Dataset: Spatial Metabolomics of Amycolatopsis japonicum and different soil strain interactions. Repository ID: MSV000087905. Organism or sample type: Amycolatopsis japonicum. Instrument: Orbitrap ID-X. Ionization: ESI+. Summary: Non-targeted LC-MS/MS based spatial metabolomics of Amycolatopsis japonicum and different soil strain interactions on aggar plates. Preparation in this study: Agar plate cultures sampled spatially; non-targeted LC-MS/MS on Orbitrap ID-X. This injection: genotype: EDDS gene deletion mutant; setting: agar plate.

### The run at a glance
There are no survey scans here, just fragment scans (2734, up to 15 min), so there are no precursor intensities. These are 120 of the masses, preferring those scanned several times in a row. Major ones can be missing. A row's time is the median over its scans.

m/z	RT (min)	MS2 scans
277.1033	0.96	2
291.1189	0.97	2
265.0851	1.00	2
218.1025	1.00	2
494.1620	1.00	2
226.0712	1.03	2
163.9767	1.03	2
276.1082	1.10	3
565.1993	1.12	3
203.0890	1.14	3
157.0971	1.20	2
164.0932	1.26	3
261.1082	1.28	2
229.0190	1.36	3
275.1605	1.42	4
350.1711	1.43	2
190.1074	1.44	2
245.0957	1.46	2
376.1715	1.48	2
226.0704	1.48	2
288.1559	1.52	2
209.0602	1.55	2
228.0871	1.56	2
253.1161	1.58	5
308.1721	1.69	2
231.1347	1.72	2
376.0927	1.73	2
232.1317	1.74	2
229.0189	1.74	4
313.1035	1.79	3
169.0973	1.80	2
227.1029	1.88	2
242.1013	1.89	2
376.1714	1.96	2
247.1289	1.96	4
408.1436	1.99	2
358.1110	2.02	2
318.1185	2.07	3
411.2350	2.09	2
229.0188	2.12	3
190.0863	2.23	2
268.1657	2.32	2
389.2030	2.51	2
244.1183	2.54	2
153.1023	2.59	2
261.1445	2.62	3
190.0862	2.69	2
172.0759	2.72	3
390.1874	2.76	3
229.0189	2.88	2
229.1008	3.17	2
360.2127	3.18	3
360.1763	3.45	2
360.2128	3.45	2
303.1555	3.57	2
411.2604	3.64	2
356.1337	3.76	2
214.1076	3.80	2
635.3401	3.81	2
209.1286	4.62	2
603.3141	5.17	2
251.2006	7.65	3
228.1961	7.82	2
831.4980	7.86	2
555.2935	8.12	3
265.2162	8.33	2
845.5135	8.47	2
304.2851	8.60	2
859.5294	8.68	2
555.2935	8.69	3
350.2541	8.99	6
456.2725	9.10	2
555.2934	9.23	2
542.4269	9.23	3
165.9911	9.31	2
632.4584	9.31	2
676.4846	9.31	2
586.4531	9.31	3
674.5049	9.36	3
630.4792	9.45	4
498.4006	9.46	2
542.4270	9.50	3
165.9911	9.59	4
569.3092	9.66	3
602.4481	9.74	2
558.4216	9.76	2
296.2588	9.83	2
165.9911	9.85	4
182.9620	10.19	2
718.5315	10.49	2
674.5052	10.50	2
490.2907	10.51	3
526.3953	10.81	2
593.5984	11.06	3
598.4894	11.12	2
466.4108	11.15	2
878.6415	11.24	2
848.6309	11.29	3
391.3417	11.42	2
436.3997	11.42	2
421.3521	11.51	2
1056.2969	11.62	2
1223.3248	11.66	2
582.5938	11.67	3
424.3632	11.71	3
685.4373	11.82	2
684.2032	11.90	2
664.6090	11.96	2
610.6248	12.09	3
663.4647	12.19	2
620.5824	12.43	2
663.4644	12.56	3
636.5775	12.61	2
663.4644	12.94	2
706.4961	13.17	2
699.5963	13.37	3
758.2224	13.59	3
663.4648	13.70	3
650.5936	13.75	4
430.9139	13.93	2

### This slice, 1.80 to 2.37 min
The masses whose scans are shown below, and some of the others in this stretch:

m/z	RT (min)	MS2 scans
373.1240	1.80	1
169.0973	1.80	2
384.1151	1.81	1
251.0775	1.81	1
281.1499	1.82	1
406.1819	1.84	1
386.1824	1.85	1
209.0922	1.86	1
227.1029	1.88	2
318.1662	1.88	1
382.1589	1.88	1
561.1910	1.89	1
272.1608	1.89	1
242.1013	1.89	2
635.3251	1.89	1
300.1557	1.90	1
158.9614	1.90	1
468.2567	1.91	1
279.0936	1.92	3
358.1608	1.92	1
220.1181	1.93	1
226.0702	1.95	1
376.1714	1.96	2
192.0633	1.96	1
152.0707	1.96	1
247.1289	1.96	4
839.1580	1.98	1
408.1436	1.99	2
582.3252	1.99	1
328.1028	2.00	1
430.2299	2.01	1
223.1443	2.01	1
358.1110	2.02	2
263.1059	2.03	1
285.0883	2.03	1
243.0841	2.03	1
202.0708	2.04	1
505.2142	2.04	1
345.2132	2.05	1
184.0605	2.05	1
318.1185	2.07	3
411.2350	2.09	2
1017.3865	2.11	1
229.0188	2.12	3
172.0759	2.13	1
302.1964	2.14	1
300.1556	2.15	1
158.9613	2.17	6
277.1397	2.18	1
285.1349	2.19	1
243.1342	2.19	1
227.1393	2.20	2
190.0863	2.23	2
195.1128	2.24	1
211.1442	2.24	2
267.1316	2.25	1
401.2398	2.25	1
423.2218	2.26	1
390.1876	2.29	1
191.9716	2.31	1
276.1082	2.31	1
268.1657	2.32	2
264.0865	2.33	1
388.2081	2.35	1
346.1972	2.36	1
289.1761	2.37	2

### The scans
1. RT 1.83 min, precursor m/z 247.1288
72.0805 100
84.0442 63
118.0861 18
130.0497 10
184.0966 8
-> The ion is C10H19N2O5+. (p = 1.00). Likely class: Carboxylic acids and derivatives.
Assigned peaks: 184.0966 C9H14NO3+ loss of CH5NO2; 130.0497 C5H8NO3+ loss of C5H11NO2; 118.0861 C5H12NO2+ loss of C5H7NO3; 84.0442 C4H6NO+ loss of C6H13NO4; 72.0805 C4H10N+ loss of C6H9NO5

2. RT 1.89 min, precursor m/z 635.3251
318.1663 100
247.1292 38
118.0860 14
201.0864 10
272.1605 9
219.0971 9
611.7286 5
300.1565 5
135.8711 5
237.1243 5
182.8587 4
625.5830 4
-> Ion formula probably C26H47N6O12+. This ion alone may not settle the call. (p = 0.71).
Assigned peaks: 318.1663 C13H24N3O6+; 272.1605 C12H22N3O4+; 219.0971 C8H15N2O5+; 201.0864 C8H13N2O4+; 118.0860 C5H12NO2+

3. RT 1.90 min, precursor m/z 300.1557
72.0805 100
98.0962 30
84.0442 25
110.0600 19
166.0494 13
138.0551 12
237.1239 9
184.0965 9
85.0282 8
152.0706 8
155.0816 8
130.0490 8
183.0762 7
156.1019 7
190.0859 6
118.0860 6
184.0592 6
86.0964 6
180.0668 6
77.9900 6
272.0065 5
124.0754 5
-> Ion formula probably C13H22N3O5+. This ion alone may not settle the call. (p = 0.77).
Assigned peaks: 237.1239 C12H17N2O3+ loss of CH5NO2; 190.0859 C11H12NO2+; 184.0965 C9H14NO3+ loss of C4H8N2O2; 184.0592 C8H10NO4+ loss of C5H12N2O; 183.0762 C8H11N2O3+ loss of C5H11NO2; 166.0494 C8H8NO3+ loss of C5H14N2O2; 156.1019 C8H14NO2+ loss of C5H8N2O3; 155.0816 C7H11N2O2+ loss of C6H11NO3; 152.0706 C8H10NO2+ loss of C5H12N2O3; 138.0551 C7H8NO2+ loss of C6H14N2O3; 130.0490 C5H8NO3+ loss of C8H14N2O2; 124.0754 C7H10NO+ loss of C6H12N2O4; 118.0860 C5H12NO2+ loss of C8H10N2O3; 110.0600 C6H8NO+ loss of C7H14N2O4; 98.0962 C6H12N+; 86.0964 C5H12N+; 85.0282 C4H5O2+; 84.0442 C4H6NO+; 72.0805 C4H10N+

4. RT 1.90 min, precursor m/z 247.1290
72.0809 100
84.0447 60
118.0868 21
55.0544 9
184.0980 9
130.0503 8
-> The ion is C10H19N2O5+. (p = 1.00). Likely class: Carboxylic acids and derivatives.
Assigned peaks: 130.0503 C5H8NO3+ loss of C5H11NO2; 118.0868 C5H12NO2+ loss of C5H7NO3; 84.0447 C4H6NO+ loss of C6H13NO4; 72.0809 C4H10N+ loss of C6H9NO5; 55.0544 C4H7+ loss of C6H12N2O5

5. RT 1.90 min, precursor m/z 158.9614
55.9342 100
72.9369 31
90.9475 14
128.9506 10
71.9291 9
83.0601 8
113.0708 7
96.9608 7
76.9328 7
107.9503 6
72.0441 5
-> Likely salt cluster ion. (p = 0.80)

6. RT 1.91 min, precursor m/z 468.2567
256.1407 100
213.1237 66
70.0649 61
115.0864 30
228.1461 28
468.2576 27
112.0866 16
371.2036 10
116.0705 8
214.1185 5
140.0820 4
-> C20H34N7O6+; most likely C20H33N7O6 as [M+H]+. No structure assigned. (p = 1.00). Likely class: Polypeptides.
Assigned peaks: 468.2576 C20H34N7O6+ (precursor); 371.2036 C15H27N6O5+ loss of C5H7NO; 256.1407 C10H18N5O3+; 214.1185 C9H16N3O3+; 213.1237 C10H17N2O3+; 140.0820 C6H10N3O+; 116.0705 C5H10NO2+; 115.0864 C5H11N2O+; 112.0866 C5H10N3+; 70.0649 C4H8N+

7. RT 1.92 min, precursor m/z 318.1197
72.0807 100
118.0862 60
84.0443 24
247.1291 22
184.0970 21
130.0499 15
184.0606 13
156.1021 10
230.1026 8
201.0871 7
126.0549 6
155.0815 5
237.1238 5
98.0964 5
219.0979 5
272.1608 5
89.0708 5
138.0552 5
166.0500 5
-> Ion formula probably C13H20NO8+. This scan alone may not settle the call. (p = 0.75).
Assigned peaks: 230.1026 C10H16NO5+ loss of C3H4O3; 184.0970 C9H14NO3+ loss of C4H6O5; 184.0606 C8H10NO4+ loss of C5H10O4; 166.0500 C8H8NO3+ loss of C5H12O5; 156.1021 C8H14NO2+ loss of C5H6O6; 138.0552 C7H8NO2+ loss of C6H12O6; 130.0499 C5H8NO3+ loss of C8H12O5; 126.0549 C6H8NO2+ loss of C7H12O6; 118.0862 C5H12NO2+; 98.0964 C6H12N+; 84.0443 C4H6NO+; 72.0807 C4H10N+

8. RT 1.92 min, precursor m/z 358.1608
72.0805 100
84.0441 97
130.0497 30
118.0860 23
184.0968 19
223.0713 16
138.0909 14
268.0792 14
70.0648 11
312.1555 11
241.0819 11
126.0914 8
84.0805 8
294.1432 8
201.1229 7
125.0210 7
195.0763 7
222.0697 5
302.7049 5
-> The ion is C15H24N3O7+. (p = 0.99).
Assigned peaks: 312.1555 C14H22N3O5+ loss of CH2O2; 241.0819 C10H13N2O5+ loss of C5H11NO2; 223.0713 C10H11N2O4+ loss of C5H13NO3; 201.1229 C9H17N2O3+ loss of C6H7NO4; 195.0763 C9H11N2O3+ loss of C6H13NO4; 184.0968 C9H14NO3+ loss of C6H10N2O4; 138.0909 C8H12NO+; 130.0497 C5H8NO3+; 126.0914 C7H12NO+; 118.0860 C5H12NO2+; 84.0805 C5H10N+; 84.0441 C4H6NO+; 72.0805 C4H10N+; 70.0648 C4H8N+

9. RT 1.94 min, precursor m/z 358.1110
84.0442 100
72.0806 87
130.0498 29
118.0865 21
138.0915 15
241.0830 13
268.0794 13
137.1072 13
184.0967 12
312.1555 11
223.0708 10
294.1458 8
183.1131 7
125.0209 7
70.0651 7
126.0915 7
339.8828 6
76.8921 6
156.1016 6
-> C13H21NNaO9+; most likely C13H21NO9 as [M+Na]+. No structure assigned. This scan alone may not settle the call. (p = 0.90).
Assigned peaks: 268.0794 C10H15NNaO6+ loss of C3H6O3; 184.0967 C9H14NO3+ loss of C4H7NaO6; 156.1016 C8H14NO2+; 138.0915 C8H12NO+; 130.0498 C5H8NO3+; 126.0915 C7H12NO+; 125.0209 C4H6NaO3+; 118.0865 C5H12NO2+; 84.0442 C4H6NO+; 72.0806 C4H10N+; 70.0651 C4H8N+

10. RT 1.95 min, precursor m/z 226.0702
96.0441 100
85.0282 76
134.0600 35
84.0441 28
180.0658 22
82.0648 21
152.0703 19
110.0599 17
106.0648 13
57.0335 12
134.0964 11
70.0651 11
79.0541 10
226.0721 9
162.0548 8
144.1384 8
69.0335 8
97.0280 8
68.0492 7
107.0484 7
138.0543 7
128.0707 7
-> The ion is C10H12NO5+. (p = 0.99).
Assigned peaks: 226.0721 C10H12NO5+ (precursor); 180.0658 C9H10NO3+ loss of CH2O2; 162.0548 C9H8NO2+ loss of CH2O2 + H2O; 152.0703 C8H10NO2+ loss of C2H2O3; 138.0543 C7H8NO2+ loss of C3H4O3; 134.0600 C8H8NO+ loss of C2H4O4; 128.0707 C6H10NO2+ loss of C4H2O3; 110.0599 C6H8NO+ loss of C4H4O4; 107.0484 C7H7O+ loss of C3H5NO4; 106.0648 C7H8N+ loss of C3H4O5; 97.0280 C5H5O2+ loss of C5H7NO3; 96.0441 C5H6NO+ loss of C5H6O4; 85.0282 C4H5O2+ loss of C6H7NO3; 84.0441 C4H6NO+ loss of C6H6O4; 82.0648 C5H8N+ loss of C5H4O5; 79.0541 C6H7+ loss of C4H5NO5; 70.0651 C4H8N+ loss of C6H4O5; 69.0335 C4H5O+ loss of C6H7NO4; 68.0492 C4H6N+ loss of C6H6O5; 57.0335 C3H5O+ loss of C7H7NO4

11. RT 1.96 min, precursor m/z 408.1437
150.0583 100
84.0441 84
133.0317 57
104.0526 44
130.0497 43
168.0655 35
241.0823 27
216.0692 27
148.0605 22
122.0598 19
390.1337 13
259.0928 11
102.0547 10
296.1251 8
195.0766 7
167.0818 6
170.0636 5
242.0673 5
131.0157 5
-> C15H26N3O8S+; most likely C15H25N3O8S as [M+H]+. No structure assigned. (p = 1.00).
Assigned peaks: 390.1337 C15H24N3O7S+ loss of H2O; 259.0928 C10H15N2O6+ loss of C5H11NO2S; 241.0823 C10H13N2O5+ loss of C5H13NO3S; 216.0692 C9H14NO3S+ loss of C6H12N2O5; 195.0766 C9H11N2O3+; 170.0636 C8H12NOS+; 168.0655 C8H10NO3+; 167.0818 C8H11N2O2+; 150.0583 C5H12NO2S+; 148.0605 C5H10NO4+; 133.0317 C5H9O2S+; 131.0157 C5H7O2S+; 130.0497 C5H8NO3+; 122.0598 C7H8NO+; 104.0526 C4H10NS+; 102.0547 C4H8NO2+; 84.0441 C4H6NO+
Chance of each structure for C15H25N3O8S [M+H]+: gamma-Glutamyl-gamma-glutamyl-methionine, CSCCC(NC(=O)CCC(NC(=O)CCC(N)C(=O)O)C(=O)O)C(=O)O: 23%; CSCCC(NC(=O)CCC(N)C(=O)NC(CCC(=O)O)C(=O)O)C(=O)O (in silico): 3%; other: 74%

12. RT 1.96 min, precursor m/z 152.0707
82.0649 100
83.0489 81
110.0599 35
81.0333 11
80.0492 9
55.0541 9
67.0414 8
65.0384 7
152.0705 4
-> The ion is C8H10NO2+. (p = 1.00). Likely class: Furans.
Assigned peaks: 152.0705 C8H10NO2+ (precursor); 110.0599 C6H8NO+ loss of C2H2O; 83.0489 C5H7O+ loss of C3H3NO; 82.0649 C5H8N+ loss of C3H2O2; 81.0333 C5H5O+ loss of C3H5NO; 80.0492 C5H6N+ loss of C3H4O2; 65.0384 C5H5+ loss of C3H5NO2; 55.0541 C4H7+ loss of C4H3NO2

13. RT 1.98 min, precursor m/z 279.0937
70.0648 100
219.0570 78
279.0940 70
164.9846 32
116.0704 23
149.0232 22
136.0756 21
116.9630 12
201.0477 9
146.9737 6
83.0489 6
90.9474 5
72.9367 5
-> Small ions: 136.0756 C8H10NO+, 116.0704 C5H10NO2+, 83.0489 C5H7O+, 70.0648 C4H8N+. Often a marker: 136.0756 (tyrosine immonium), 70.0648 (proline immonium); isomers are possible.

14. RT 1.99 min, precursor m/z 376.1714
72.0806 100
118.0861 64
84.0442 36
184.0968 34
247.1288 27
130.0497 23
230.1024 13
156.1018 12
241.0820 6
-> The ion is C15H26N3O8+. (p = 0.99). Likely class: Carboxylic acids and derivatives.
Assigned peaks: 247.1288 C10H19N2O5+ loss of C5H7NO3; 241.0820 C10H13N2O5+ loss of C5H13NO3; 230.1024 C10H16NO5+ loss of C5H10N2O3; 184.0968 C9H14NO3+ loss of C6H12N2O5; 156.1018 C8H14NO2+; 130.0497 C5H8NO3+; 118.0861 C5H12NO2+; 84.0442 C4H6NO+; 72.0806 C4H10N+

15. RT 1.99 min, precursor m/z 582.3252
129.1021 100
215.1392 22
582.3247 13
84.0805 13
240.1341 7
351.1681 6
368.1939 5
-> C26H44N7O8+; most likely C26H43N7O8 as [M+H]+. No structure assigned. (p = 0.91).
Assigned peaks: 582.3247 C26H44N7O8+ (precursor); 240.1341 C11H18N3O3+; 215.1392 C10H19N2O3+; 129.1021 C6H13N2O+; 84.0805 C5H10N+
Chance of each structure for C26H43N7O8 [M+H]+: CC(C)C(NC(=O)C1CCCN1C(=O)C(CCCCN)NC(=O)C(CCC(N)=O)NC(=O)C1CCC(=O)N1)C(=O)O (in silico): 21%; other: 79%

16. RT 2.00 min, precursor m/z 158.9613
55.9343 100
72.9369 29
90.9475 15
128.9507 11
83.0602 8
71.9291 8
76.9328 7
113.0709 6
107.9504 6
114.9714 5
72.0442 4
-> Likely salt cluster ion. (p = 0.80)

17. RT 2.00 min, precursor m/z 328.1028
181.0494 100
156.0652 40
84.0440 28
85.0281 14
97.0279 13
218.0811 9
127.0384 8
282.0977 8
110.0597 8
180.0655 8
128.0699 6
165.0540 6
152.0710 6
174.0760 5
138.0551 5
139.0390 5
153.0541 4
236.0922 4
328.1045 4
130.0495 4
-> C14H18NO8+; most likely C14H17NO8 as [M+H]+. No structure assigned. (p = 0.96). Likely class: Carboxylic acids and derivatives.
Assigned peaks: 328.1045 C14H18NO8+ (precursor); 282.0977 C13H16NO6+ loss of CH2O2; 236.0922 C12H14NO4+ loss of C2H4O4; 218.0811 C12H12NO3+ loss of C2H6O5; 181.0494 C9H9O4+ loss of C5H9NO4; 180.0655 C9H10NO3+ loss of C5H8O5; 174.0760 C7H12NO4+ loss of C7H6O4; 165.0540 C9H9O3+ loss of C5H9NO5; 156.0652 C7H10NO3+ loss of C7H8O5; 153.0541 C8H9O3+ loss of C6H9NO5; 152.0710 C8H10NO2+ loss of C6H8O6; 139.0390 C7H7O3+ loss of C7H11NO5; 138.0551 C7H8NO2+ loss of C7H10O6; 130.0495 C5H8NO3+ loss of C9H10O5; 128.0699 C6H10NO2+; 127.0384 C6H7O3+; 110.0597 C6H8NO+; 97.0279 C5H5O2+; 85.0281 C4H5O2+; 84.0440 C4H6NO+

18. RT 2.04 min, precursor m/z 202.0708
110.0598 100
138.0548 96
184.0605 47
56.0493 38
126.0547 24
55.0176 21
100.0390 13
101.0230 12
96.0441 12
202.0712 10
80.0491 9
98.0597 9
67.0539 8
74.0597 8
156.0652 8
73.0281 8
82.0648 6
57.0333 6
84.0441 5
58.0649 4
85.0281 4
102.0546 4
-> The ion is C8H12NO5+. (p = 1.00). Likely class: Carboxylic acids and derivatives.
Assigned peaks: 202.0712 C8H12NO5+ (precursor); 184.0605 C8H10NO4+ loss of H2O; 156.0652 C7H10NO3+ loss of CH2O2; 138.0548 C7H8NO2+ loss of CH2O2 + H2O; 126.0547 C6H8NO2+ loss of C2H4O3; 110.0598 C6H8NO+ loss of C2H4O4; 102.0546 C4H8NO2+ loss of C4H4O3; 101.0230 C4H5O3+ loss of C4H7NO2; 100.0390 C4H6NO2+ loss of C4H6O3; 98.0597 C5H8NO+ loss of C3H4O4; 96.0441 C5H6NO+ loss of C3H6O4; 85.0281 C4H5O2+ loss of C4H7NO3; 84.0441 C4H6NO+ loss of C4H6O4; 82.0648 C5H8N+ loss of C3H4O5; 80.0491 C5H6N+ loss of C3H6O5; 74.0597 C3H8NO+ loss of C5H4O4; 73.0281 C3H5O2+ loss of C5H7NO3; 67.0539 C5H7+ loss of C3H5NO5; 58.0649 C3H8N+ loss of C5H4O5; 57.0333 C3H5O+ loss of C5H7NO4; 56.0493 C3H6N+ loss of C5H6O5; 55.0176 C3H3O+ loss of C5H9NO4

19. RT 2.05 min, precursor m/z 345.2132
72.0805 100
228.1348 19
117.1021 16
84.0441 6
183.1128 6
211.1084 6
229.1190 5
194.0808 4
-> C15H29N4O5+; most likely C15H28N4O5 as [M+H]+. No structure assigned. (p = 0.98).
Assigned peaks: 228.1348 C10H18N3O3+ loss of C5H11NO2; 211.1084 C10H15N2O3+ loss of C5H14N2O2; 183.1128 C9H15N2O2+ loss of C6H14N2O3; 117.1021 C5H13N2O+; 84.0441 C4H6NO+; 72.0805 C4H10N+
Chance of each structure for C15H28N4O5 [M+H]+: Val-Gln-Val, CC(C)C(N)C(=O)NC(CCC(N)=O)C(=O)NC(C(=O)O)C(C)C: 49%; Val-Val-Gln, CC(C)C(N)C(=O)NC(C(=O)NC(CCC(N)=O)C(=O)O)C(C)C: 4%; other: 47%

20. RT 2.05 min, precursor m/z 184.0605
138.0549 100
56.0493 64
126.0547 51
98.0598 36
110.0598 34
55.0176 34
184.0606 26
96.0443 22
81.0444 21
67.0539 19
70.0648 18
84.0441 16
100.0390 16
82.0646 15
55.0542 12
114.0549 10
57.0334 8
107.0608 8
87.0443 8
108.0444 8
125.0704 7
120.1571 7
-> The ion is C8H10NO4+. (p = 0.99).
Assigned peaks: 184.0606 C8H10NO4+ (precursor); 138.0549 C7H8NO2+ loss of CH2O2; 126.0547 C6H8NO2+ loss of C2H2O2; 114.0549 C5H8NO2+ loss of C3H2O2; 110.0598 C6H8NO+ loss of C2H2O3; 108.0444 C6H6NO+ loss of C2H4O3; 100.0390 C4H6NO2+ loss of C4H4O2; 98.0598 C5H8NO+ loss of C3H2O3; 96.0443 C5H6NO+ loss of C3H4O3; 87.0443 C4H7O2+ loss of C4H3NO2; 84.0441 C4H6NO+ loss of C4H4O3; 82.0646 C5H8N+ loss of C3H2O4; 70.0648 C4H8N+ loss of C4H2O4; 67.0539 C5H7+ loss of C3H3NO4; 57.0334 C3H5O+ loss of C5H5NO3; 56.0493 C3H6N+ loss of C5H4O4; 55.0542 C4H7+ loss of C4H3NO4; 55.0176 C3H3O+ loss of C5H7NO3

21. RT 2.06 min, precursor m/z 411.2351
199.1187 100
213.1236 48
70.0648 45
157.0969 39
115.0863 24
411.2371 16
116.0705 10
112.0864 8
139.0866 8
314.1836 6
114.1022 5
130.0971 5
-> C18H31N6O5+; most likely C18H30N6O5 as [M+H]+. No structure assigned. (p = 1.00). Likely class: Polypeptides.
Assigned peaks: 411.2371 C18H31N6O5+ (precursor); 213.1236 C10H17N2O3+ loss of C8H14N4O2; 199.1187 C8H15N4O2+; 157.0969 C7H13N2O2+; 139.0866 C7H11N2O+; 130.0971 C5H12N3O+; 116.0705 C5H10NO2+; 115.0863 C5H11N2O+; 114.1022 C5H12N3+; 112.0864 C5H10N3+; 70.0648 C4H8N+
Chance of each structure for C18H30N6O5 [M+H]+: CC(=O)NC(CCCNC(=N)N)C(=O)N1CCCC1C(=O)N1CCCC1C(=O)O (in silico): 16%; other: 84%

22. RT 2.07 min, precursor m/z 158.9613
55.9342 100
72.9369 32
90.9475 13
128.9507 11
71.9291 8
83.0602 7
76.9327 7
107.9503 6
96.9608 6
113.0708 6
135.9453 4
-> Likely salt cluster ion. (p = 0.80)

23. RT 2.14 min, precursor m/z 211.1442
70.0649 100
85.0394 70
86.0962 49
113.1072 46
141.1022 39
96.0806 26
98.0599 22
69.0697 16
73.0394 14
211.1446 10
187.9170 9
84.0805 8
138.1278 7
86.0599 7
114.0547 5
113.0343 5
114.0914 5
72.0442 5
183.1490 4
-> The ion is C11H19N2O2+. (p = 1.00). Likely class: Carboxylic acids and derivatives.
Assigned peaks: 211.1446 C11H19N2O2+ (precursor); 183.1490 C10H19N2O+ loss of CO; 141.1022 C7H13N2O+ loss of C4H6O; 138.1278 C9H16N+ loss of C2H3NO2; 114.0914 C6H12NO+ loss of C5H7NO; 114.0547 C5H8NO2+ loss of C6H11N; 113.1072 C6H13N2+ loss of C5H6O2; 113.0343 C4H5N2O2+ loss of C7H14; 98.0599 C5H8NO+ loss of C6H11NO; 96.0806 C6H10N+ loss of C5H9NO2; 86.0962 C5H12N+ loss of C6H7NO2; 86.0599 C4H8NO+ loss of C7H11NO; 85.0394 C3H5N2O+ loss of C8H14O; 84.0805 C5H10N+ loss of C6H9NO2; 73.0394 C2H5N2O+ loss of C9H14O; 72.0442 C3H6NO+ loss of C8H13NO; 70.0649 C4H8N+ loss of C7H11NO2; 69.0697 C5H9+ loss of C6H10N2O2

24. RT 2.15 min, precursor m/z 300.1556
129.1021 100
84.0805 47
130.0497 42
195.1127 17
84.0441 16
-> The ion is C13H22N3O5+. (p = 0.99).
Assigned peaks: 195.1127 C10H15N2O2+ loss of C3H7NO3; 130.0497 C5H8NO3+ loss of C8H14N2O2; 129.1021 C6H13N2O+ loss of C7H9NO4; 84.0805 C5H10N+; 84.0441 C4H6NO+
Chance of each structure: CC(=O)NC(CCC(=O)NC1CCCCNC1=O)C(=O)O as [M+H]+ (in silico): 19%; CC(=O)NC(CCC(=O)O)C(=O)NC(CCCCN)C(=O)O as [M+H-H2O]+: 10%; other: 71%

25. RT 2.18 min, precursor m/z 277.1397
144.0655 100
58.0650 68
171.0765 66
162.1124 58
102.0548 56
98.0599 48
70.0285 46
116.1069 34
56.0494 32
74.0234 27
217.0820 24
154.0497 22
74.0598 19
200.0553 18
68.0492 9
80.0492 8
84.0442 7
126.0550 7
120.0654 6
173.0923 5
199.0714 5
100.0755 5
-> C11H21N2O6+; most likely C11H20N2O6 as [M+H]+. No structure assigned. (p = 0.98). Likely class: Peptidomimetics.
Assigned peaks: 217.0820 C8H13N2O5+ loss of C3H8O; 200.0553 C8H10NO5+; 199.0714 C8H11N2O4+; 173.0923 C7H13N2O3+ loss of C4H8O3; 171.0765 C7H11N2O3+ loss of C4H10O3; 162.1124 C7H16NO3+ loss of C4H5NO3; 144.0655 C6H10NO3+ loss of C5H11NO3; 126.0550 C6H8NO2+ loss of C5H13NO4; 120.0654 C4H10NO3+ loss of C7H11NO3; 116.1069 C6H14NO+ loss of C5H7NO5; 102.0548 C4H8NO2+ loss of C7H13NO4; 100.0755 C5H10NO+ loss of C6H11NO5; 98.0599 C5H8NO+ loss of C6H13NO5; 84.0442 C4H6NO+ loss of C7H15NO5; 80.0492 C5H6N+ loss of C6H15NO6; 74.0598 C3H8NO+; 74.0234 C2H4NO2+; 70.0285 C3H4NO+; 68.0492 C4H6N+; 58.0650 C3H8N+; 56.0494 C3H6N+

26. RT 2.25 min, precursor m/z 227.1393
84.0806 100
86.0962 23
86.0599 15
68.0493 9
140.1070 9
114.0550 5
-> C11H19N2O3+; most likely C11H18N2O3 as [M+H]+. No structure assigned. (p = 0.88). Likely class: Carboxylic acids and derivatives.
Assigned peaks: 140.1070 C8H14NO+ loss of C3H5NO2; 114.0550 C5H8NO2+ loss of C6H11NO; 86.0962 C5H12N+ loss of C6H7NO3; 86.0599 C4H8NO+ loss of C7H11NO2; 84.0806 C5H10N+ loss of C6H9NO3; 68.0493 C4H6N+ loss of C7H13NO3
Chance of each structure for C11H18N2O3 [M+H]+: CC(C)CC1NC(=O)C2C(O)CCN2C1=O: 34%; cyclo(L-Leu-L-4-Hyp), CC(C)CC1NC(=O)C2CC(O)CN2C1=O: 10%; CC(C)CC1N=C(O)C2CCC(O)N2C1=O: 4%; CCC(C)C1NC(=O)C2C(O)CCN2C1=O: 4%; other: 48%

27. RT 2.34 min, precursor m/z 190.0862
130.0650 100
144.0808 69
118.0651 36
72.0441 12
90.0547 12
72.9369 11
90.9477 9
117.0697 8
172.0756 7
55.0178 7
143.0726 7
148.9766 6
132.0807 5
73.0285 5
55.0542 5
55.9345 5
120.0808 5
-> C11H12NO2+; most likely C11H11NO2 as [M+H]+. No structure assigned. (p = 0.87). Likely class: Indoles and derivatives.
Assigned peaks: 172.0756 C11H10NO+ loss of H2O; 144.0808 C10H10N+ loss of CH2O2; 132.0807 C9H10N+ loss of C2H2O2; 130.0650 C9H8N+ loss of C2H4O2; 120.0808 C8H10N+ loss of C3H2O2; 118.0651 C8H8N+ loss of C3H4O2; 117.0697 C9H9+ loss of C2H3NO2; 90.0547 C3H8NO2+ loss of C8H4; 73.0285 C3H5O2+ loss of C8H7N; 72.0441 C3H6NO+ loss of C8H6O; 55.0542 C4H7+ loss of C7H5NO2; 55.0178 C3H3O+ loss of C8H9NO
Chance of each structure for C11H11NO2 [M+H]+: 2-hydroxy-3-(1H-indol-3-yl)propanal, O=CC(O)Cc1c[nH]c2ccccc12: 22%; 2-hydroxy-3-(1H-indol-2-yl)propanal, O=CC(O)Cc1cc2ccccc2[nH]1: 5%; other: 73%

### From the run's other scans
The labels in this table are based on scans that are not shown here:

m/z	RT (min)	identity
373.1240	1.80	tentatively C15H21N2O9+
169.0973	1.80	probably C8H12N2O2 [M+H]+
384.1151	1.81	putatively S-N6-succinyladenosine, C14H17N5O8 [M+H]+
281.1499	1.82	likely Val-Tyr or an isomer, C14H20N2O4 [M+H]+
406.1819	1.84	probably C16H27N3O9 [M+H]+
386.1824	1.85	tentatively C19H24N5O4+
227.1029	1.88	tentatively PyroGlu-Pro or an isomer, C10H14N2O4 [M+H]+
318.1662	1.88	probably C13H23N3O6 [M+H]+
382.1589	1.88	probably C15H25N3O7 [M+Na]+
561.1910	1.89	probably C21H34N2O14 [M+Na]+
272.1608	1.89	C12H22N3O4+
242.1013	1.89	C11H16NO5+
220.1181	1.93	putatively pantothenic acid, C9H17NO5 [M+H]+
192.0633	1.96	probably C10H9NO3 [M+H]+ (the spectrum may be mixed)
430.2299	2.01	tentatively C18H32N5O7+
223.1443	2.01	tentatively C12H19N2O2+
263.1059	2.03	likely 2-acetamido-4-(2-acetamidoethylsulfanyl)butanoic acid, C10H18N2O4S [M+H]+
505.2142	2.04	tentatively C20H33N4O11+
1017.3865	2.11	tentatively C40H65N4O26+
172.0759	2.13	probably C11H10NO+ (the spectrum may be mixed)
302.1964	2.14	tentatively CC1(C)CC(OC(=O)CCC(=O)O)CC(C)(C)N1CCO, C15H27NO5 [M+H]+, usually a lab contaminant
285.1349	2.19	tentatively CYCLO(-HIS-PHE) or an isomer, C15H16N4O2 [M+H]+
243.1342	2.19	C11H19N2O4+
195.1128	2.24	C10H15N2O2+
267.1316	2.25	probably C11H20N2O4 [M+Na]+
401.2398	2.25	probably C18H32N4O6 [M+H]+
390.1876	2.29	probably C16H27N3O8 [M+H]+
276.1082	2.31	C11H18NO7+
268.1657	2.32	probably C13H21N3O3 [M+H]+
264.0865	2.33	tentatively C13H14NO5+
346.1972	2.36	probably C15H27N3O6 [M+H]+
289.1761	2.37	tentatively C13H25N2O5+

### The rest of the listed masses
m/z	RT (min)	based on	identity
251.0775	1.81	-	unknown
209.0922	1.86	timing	probably [M+H-H2O]+ of the molecule that gives 227.1029 (tentatively PyroGlu-Pro or an isomer)
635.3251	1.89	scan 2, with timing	probably [2M+H]+ of the molecule that gives 318.1662 (C13H23N3O6)
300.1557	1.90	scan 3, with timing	probably [M+H-H2O]+ of the molecule that gives 318.1662 (C13H23N3O6)
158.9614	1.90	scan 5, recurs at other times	probably a salt cluster ion (perhaps background, or a peak's tail)
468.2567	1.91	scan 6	probably C20H33N7O6 [M+H]+
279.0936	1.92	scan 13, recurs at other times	unknown (perhaps background, or a peak's tail)
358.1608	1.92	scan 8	C15H24N3O7+
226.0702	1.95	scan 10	C10H12NO5+
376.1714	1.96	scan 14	C15H26N3O8+
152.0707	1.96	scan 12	C8H10NO2+
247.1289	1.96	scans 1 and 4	C10H19N2O5+
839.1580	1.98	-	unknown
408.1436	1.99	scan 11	probably C15H25N3O8S [M+H]+
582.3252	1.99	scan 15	probably C26H43N7O8 [M+H]+
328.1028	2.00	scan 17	probably C14H17NO8 [M+H]+
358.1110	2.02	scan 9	probably C13H21NO9 [M+Na]+
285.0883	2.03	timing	probably [M+Na]+ of the molecule that gives 263.1059 (C10H18N2O4S)
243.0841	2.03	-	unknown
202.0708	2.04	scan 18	C8H12NO5+
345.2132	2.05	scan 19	probably C15H28N4O5 [M+H]+
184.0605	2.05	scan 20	C8H10NO4+
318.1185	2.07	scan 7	tentatively C13H20NO8+
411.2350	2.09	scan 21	probably C18H30N6O5 [M+H]+
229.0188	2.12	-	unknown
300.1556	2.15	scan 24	C13H22N3O5+
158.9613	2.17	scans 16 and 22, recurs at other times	probably a salt cluster ion (perhaps background, or a peak's tail)
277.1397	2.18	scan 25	probably C11H20N2O6 [M+H]+
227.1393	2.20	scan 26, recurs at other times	probably C11H18N2O3 [M+H]+ (perhaps background, or a peak's tail)
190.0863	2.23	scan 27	probably C11H11NO2 [M+H]+
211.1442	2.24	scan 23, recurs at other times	C11H19N2O2+ (perhaps background, or a peak's tail)
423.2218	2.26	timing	probably [M+Na]+ of the molecule that gives 401.2398 (C18H32N4O6)
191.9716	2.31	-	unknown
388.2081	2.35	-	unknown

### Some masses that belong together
- At 1.88 min, 2 masses probably come from one molecule, tentatively PyroGlu-Pro or an isomer (C10H14N2O4): 227.1029 [M+H]+ and 209.0922 [M+H-H2O]+.
- At 1.88 min, 3 masses probably come from one molecule, C13H23N3O6: 318.1662 [M+H]+, 300.1557 [M+H-H2O]+ and 635.3251 [2M+H]+.
- At 2.03 min, 2 masses probably come from one molecule, likely 2-acetamido-4-(2-acetamidoethylsulfanyl)butanoic acid (C10H18N2O4S): 263.1059 [M+H]+ and 285.0883 [M+Na]+.
- At 2.25 min, 2 masses probably come from one molecule, C18H32N4O6: 401.2398 [M+H]+ and 423.2218 [M+Na]+.